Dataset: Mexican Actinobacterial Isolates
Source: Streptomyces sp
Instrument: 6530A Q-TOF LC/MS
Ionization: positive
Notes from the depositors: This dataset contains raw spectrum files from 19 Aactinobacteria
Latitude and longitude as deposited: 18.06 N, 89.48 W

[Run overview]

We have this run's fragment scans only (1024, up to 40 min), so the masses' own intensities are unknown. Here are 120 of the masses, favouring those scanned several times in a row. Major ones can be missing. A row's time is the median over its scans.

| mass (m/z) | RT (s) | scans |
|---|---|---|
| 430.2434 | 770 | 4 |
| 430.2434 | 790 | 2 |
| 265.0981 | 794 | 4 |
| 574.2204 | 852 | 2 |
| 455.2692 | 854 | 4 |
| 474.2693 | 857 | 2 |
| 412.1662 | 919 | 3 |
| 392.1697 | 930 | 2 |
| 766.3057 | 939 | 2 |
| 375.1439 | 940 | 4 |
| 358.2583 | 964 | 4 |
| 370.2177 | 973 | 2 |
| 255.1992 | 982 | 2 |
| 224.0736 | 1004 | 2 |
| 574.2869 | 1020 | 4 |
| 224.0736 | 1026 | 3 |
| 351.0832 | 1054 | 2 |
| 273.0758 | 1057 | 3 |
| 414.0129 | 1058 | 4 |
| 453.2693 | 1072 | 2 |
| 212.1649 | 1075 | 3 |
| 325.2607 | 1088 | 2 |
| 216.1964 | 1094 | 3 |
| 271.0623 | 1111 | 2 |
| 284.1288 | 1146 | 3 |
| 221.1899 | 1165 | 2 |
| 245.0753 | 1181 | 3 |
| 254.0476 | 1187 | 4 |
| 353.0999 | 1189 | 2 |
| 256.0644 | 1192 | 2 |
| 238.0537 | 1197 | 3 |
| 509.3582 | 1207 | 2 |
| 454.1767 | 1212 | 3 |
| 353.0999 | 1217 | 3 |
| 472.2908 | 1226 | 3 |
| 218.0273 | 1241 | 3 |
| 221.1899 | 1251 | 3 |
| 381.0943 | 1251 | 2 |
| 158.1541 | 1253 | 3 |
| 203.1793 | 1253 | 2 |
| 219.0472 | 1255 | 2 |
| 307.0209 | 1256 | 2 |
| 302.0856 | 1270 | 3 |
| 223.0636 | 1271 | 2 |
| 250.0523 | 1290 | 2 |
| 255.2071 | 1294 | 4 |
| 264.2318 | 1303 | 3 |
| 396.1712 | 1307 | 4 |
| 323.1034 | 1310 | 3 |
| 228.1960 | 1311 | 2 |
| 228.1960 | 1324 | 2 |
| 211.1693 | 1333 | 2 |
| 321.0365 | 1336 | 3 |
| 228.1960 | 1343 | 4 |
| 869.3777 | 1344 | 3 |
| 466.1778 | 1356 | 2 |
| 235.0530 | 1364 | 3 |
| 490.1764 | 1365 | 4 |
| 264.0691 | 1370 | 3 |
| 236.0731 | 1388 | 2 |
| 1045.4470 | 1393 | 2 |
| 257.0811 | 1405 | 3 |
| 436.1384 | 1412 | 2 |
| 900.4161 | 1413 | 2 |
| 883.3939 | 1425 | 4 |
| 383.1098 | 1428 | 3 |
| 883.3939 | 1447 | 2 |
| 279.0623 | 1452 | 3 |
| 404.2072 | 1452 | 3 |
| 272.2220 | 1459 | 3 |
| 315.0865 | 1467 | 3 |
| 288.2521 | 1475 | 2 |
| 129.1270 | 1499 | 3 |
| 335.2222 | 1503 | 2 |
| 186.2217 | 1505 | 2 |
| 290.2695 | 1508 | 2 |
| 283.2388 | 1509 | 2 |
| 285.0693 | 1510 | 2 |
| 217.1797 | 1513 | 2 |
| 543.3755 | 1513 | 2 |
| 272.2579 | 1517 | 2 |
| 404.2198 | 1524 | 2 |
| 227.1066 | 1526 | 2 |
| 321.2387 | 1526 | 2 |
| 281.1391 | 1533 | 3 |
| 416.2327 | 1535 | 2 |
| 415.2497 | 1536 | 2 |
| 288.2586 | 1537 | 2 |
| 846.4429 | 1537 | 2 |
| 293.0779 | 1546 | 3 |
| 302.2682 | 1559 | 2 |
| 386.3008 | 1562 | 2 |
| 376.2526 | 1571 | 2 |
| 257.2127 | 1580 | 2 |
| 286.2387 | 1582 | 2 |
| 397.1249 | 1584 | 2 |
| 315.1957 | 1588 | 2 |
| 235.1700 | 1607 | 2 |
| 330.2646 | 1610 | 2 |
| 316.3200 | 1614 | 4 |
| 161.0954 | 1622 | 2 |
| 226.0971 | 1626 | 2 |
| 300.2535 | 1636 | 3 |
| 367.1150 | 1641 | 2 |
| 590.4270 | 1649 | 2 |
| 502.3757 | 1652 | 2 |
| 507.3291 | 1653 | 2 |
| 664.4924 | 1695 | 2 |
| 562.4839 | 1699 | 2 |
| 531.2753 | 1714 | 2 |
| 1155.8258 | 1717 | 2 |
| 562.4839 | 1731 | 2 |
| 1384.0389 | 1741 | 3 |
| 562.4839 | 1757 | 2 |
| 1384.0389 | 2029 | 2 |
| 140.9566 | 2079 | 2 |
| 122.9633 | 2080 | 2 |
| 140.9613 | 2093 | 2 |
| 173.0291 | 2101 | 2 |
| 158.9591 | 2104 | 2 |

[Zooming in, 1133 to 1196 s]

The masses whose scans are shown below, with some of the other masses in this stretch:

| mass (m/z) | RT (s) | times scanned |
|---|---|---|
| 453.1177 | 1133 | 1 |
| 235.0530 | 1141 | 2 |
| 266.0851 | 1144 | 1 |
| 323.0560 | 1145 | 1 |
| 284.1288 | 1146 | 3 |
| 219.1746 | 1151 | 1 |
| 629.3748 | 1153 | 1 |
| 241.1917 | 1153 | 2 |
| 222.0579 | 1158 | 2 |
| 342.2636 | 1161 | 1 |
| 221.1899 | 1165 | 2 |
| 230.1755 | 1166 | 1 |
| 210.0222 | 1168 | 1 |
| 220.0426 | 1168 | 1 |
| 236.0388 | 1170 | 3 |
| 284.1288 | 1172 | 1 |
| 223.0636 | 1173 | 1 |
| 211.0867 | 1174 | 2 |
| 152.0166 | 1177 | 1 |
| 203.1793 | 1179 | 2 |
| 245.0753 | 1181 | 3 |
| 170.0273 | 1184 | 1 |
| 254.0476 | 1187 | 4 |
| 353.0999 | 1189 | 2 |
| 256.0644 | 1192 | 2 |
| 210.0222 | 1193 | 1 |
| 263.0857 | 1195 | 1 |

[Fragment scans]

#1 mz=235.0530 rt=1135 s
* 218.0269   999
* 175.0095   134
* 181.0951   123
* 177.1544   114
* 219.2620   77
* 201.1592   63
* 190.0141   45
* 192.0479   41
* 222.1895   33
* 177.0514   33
Precursor loses NH3 to 218.0269. Formula candidates: C11H11N2O2S+ 0.67. Top candidate: [M+H]+ of C11H10N2O2S. Under C11H11N2O2S+: peaks explained: 218.0269 C11H8NO2S+, 192.0479 C10H10NOS+.

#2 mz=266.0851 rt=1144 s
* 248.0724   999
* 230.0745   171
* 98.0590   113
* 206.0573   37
Precursor loses H2O to 248.0724. Formula candidates: C7H17NNaO8+ 0.66; C13H16NO3S+ 0.29. Top candidate: [M+Na]+ of C7H17NO8.

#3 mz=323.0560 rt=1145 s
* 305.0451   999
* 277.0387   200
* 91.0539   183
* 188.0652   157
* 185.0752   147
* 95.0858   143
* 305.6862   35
Precursor loses H2O to 305.0451. Formula candidates: C15H13ClFN2O3+ 0.58. Top candidate: [M+H]+ of C15H12ClFN2O3. Under C15H13ClFN2O3+: fragment formulas: 305.0451 C15H11ClFN2O2+, 277.0387 C13H10ClN2O3+, 185.0752 C13H10F+, 95.0858 C7H11+.

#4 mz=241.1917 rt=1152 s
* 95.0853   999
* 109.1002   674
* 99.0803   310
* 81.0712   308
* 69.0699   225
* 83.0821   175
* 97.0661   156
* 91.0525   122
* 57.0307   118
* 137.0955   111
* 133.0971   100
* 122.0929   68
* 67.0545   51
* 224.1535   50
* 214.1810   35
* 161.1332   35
Best ion formula, uncertain: C13H25N2O2+. Estimated probability 0.78.
Peak formulas, by exact mass:
- 67.0545 C5H7+
- 69.0699 C5H9+
- 81.0712 C6H9+
- 91.0525 C7H7+
- 95.0853 C7H11+
- 97.0661 C6H9O+
- 99.0803 C6H11O+
- 109.1002 C8H13+
- 133.0971 C5H13N2O2+
- 137.0955 C9H13O+

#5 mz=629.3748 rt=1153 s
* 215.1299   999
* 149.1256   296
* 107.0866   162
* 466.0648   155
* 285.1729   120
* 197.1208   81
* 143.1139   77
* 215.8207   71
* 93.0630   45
Ion C29H57O14+, likely [M+H]+ of C29H56O14; structure open. This scan alone may not settle the call. Estimated probability 0.87.
Peak formulas, by exact mass:
- 107.0866 C8H11+
- 215.1299 C11H19O4+
Chance of each structure for C29H56O14 [M+H]+:
- O=C(O)CCCCCCCC(=O)OCCOCCOCCOCCOCCOCCOCCOCCOCCOCCO (in silico) (0.12)
- O=C(CCCCCCCC(=O)OCCOCCOCCOCCOCCO)OCCOCCOCCOCCOCCO (in silico) (0.03)
- O=C(CCCCCCCC(=O)OCCOCCOCCOCCOCCOCCO)OCCOCCOCCOCCO (in silico) (0.03)
- not listed (0.82)

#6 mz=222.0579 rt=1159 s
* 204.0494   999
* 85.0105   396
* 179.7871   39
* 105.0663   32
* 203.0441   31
Best ion formula, uncertain: C11H12NO2S+. This scan alone may not settle the call. Estimated probability 0.72.
Peak formulas, by exact mass:
- 85.0105 C4H5S+
- 204.0494 C11H10NOS+

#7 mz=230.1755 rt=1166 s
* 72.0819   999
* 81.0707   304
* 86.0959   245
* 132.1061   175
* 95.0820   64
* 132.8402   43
Ion C12H24NO3+, likely [M+H]+ of C12H23NO3; structure open. Estimated probability 0.87. Class: Carboxylic acids and derivatives.
Peak formulas, by exact mass:
- 72.0819 C4H10N+
- 81.0707 C6H9+
- 86.0959 C5H12N+

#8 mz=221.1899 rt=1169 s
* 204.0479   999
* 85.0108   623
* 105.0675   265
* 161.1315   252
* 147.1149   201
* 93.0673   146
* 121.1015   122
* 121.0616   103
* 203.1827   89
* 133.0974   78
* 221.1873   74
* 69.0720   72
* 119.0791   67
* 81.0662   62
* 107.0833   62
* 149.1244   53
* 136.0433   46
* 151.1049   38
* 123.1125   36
Ion formula C15H25O+; adduct and structure open. This scan alone may not settle the call. Much of the strong signal is not assigned to this ion.

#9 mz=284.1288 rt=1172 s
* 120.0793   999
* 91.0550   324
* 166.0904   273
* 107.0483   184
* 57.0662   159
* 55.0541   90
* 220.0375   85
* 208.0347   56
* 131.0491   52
[M+H]+ of C17H17NO3, probably O=C(Cc1ccccc1)NC(Cc1ccccc1)C(=O)O. Estimated probability 0.90. Class: Carboxylic acids and derivatives.
Peak formulas, by exact mass:
- 55.0541 C4H7+
- 91.0550 C7H7+ benzyl/tropylium
- 107.0483 C7H7O+
- 120.0793 C8H10N+ phenylalanine immonium
- 131.0491 C9H7O+
Chance of each structure for C17H17NO3 [M+H]+:
- O=C(Cc1ccccc1)NC(Cc1ccccc1)C(=O)O (0.90)
- not listed (0.10)

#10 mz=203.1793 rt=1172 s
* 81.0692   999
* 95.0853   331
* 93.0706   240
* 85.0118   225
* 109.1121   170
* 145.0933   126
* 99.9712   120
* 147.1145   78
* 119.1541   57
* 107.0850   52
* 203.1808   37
Ion formula C15H23+; adduct and structure open. Estimated probability 0.98.
Peak formulas, by exact mass:
- 81.0692 C6H9+
- 93.0706 C7H9+
- 95.0853 C7H11+
- 107.0850 C8H11+
- 203.1808 C15H23+ precursor

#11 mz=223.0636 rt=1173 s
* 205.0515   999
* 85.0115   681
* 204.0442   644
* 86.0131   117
Best ion formula, uncertain: C11H12NO2S+. What was isolated is the M+1 isotope of that ion.

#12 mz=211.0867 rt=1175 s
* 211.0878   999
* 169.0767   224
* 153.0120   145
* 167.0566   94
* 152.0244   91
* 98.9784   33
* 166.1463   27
Ion C13H11N2O+, likely [M+H]+ of C13H10N2O; structure open. This scan alone may not settle the call. Estimated probability 0.83.
Peak formulas, by exact mass:
- 169.0767 C11H9N2+
- 211.0878 C13H11N2O+ precursor
Chance of each structure for C13H10N2O [M+H]+:
- 1-acetyl beta carboline, CC(=O)c1nccc2c1[nH]c1ccccc12 (0.34)
- 1-(9H-pyrido[3,4-b]indol-3-yl)ethanone, CC(=O)c1cc2c(cn1)[nH]c1ccccc12 (0.04)
- not listed (0.62)

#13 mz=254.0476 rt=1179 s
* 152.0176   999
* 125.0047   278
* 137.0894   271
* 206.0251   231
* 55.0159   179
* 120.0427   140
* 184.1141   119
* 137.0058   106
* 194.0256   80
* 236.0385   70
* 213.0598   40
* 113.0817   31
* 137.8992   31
Precursor loses C5H7NO3 to 125.0047. Formula candidates: C11H12NO4S+ 0.65. Top candidate: [M+H]+ of C11H11NO4S. Under C11H12NO4S+: assigned product ions: 236.0385 C11H10NO3S+, 206.0251 C10H8NO2S+, 194.0256 C9H8NO2S+, 152.0176 C7H6NOS+, 137.0058 C7H5OS+, 125.0047 C6H5OS+, 120.0427 C7H6NO+, 55.0159 C3H3O+.

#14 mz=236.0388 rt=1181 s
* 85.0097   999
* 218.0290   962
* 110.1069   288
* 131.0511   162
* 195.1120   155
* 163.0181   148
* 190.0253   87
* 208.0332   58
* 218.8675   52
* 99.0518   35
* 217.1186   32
Precursor loses H2O to 218.0290. Formula candidates: C8H14NO3S2+ 0.17.

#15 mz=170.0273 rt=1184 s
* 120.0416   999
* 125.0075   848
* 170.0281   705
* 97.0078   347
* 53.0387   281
Best ion formula, uncertain: C7H8NO2S+. Much of the strong signal is not assigned to this ion.

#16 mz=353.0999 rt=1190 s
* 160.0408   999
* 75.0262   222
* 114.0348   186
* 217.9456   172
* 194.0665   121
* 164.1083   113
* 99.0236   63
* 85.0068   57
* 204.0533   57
Best ion formula, uncertain: C16H21N2O3S2+. Estimated probability 0.70.
Peak formulas, by exact mass:
- 75.0262 C3H7S+
- 194.0665 C7H16NOS2+
Chance of each structure for C16H20N2O3S2 [M+H]+:
- Watasemycin B, CC1SC(c2ccccc2O)=NC1C1SCC(C)(C(=O)O)N1C (0.26)
- not listed (0.74)

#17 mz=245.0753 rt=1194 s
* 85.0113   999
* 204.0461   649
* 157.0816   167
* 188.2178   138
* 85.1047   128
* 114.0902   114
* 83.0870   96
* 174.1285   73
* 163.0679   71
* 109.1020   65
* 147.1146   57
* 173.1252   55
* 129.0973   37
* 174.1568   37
Best ion formula, uncertain: C13H13N2OS+. Another ion of the same compound would help confirm this. Estimated probability 0.63.
Peak formulas, by exact mass:
- 85.0113 C4H5S+
- 204.0461 C11H10NOS+

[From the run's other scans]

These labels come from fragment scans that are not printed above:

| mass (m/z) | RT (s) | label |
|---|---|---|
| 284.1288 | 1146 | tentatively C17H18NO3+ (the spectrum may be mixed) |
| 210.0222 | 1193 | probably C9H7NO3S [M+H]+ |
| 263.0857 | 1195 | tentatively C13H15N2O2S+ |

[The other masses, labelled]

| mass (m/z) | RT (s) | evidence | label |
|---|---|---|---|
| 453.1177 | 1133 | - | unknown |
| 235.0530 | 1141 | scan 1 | unknown |
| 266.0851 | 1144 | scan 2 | unknown |
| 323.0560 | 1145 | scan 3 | unknown |
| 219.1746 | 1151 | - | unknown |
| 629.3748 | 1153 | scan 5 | probably C29H56O14 [M+H]+ |
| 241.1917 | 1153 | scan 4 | tentatively C13H25N2O2+ |
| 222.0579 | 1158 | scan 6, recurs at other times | tentatively C11H12NO2S+ (perhaps background, or a peak's tail) |
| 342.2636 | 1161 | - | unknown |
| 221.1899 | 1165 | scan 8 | probably C15H25O+ (the spectrum may be mixed) |
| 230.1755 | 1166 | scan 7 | probably C12H23NO3 [M+H]+ |
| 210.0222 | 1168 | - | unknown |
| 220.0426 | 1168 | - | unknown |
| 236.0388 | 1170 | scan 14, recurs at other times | unknown (perhaps background, or a peak's tail) |
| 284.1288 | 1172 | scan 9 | likely O=C(Cc1ccccc1)NC(Cc1ccccc1)C(=O)O, C17H17NO3 [M+H]+ |
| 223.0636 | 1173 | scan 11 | perhaps an isotope peak of C11H12NO2S+ |
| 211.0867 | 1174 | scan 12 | probably C13H10N2O [M+H]+ |
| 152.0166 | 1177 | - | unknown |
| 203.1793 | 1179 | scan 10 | C15H23+ |
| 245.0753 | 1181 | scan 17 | tentatively C13H13N2OS+ |
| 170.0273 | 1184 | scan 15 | tentatively C7H8NO2S+ (the spectrum may be mixed) |
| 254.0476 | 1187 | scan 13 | unknown |
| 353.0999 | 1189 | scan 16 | tentatively C16H21N2O3S2+ |
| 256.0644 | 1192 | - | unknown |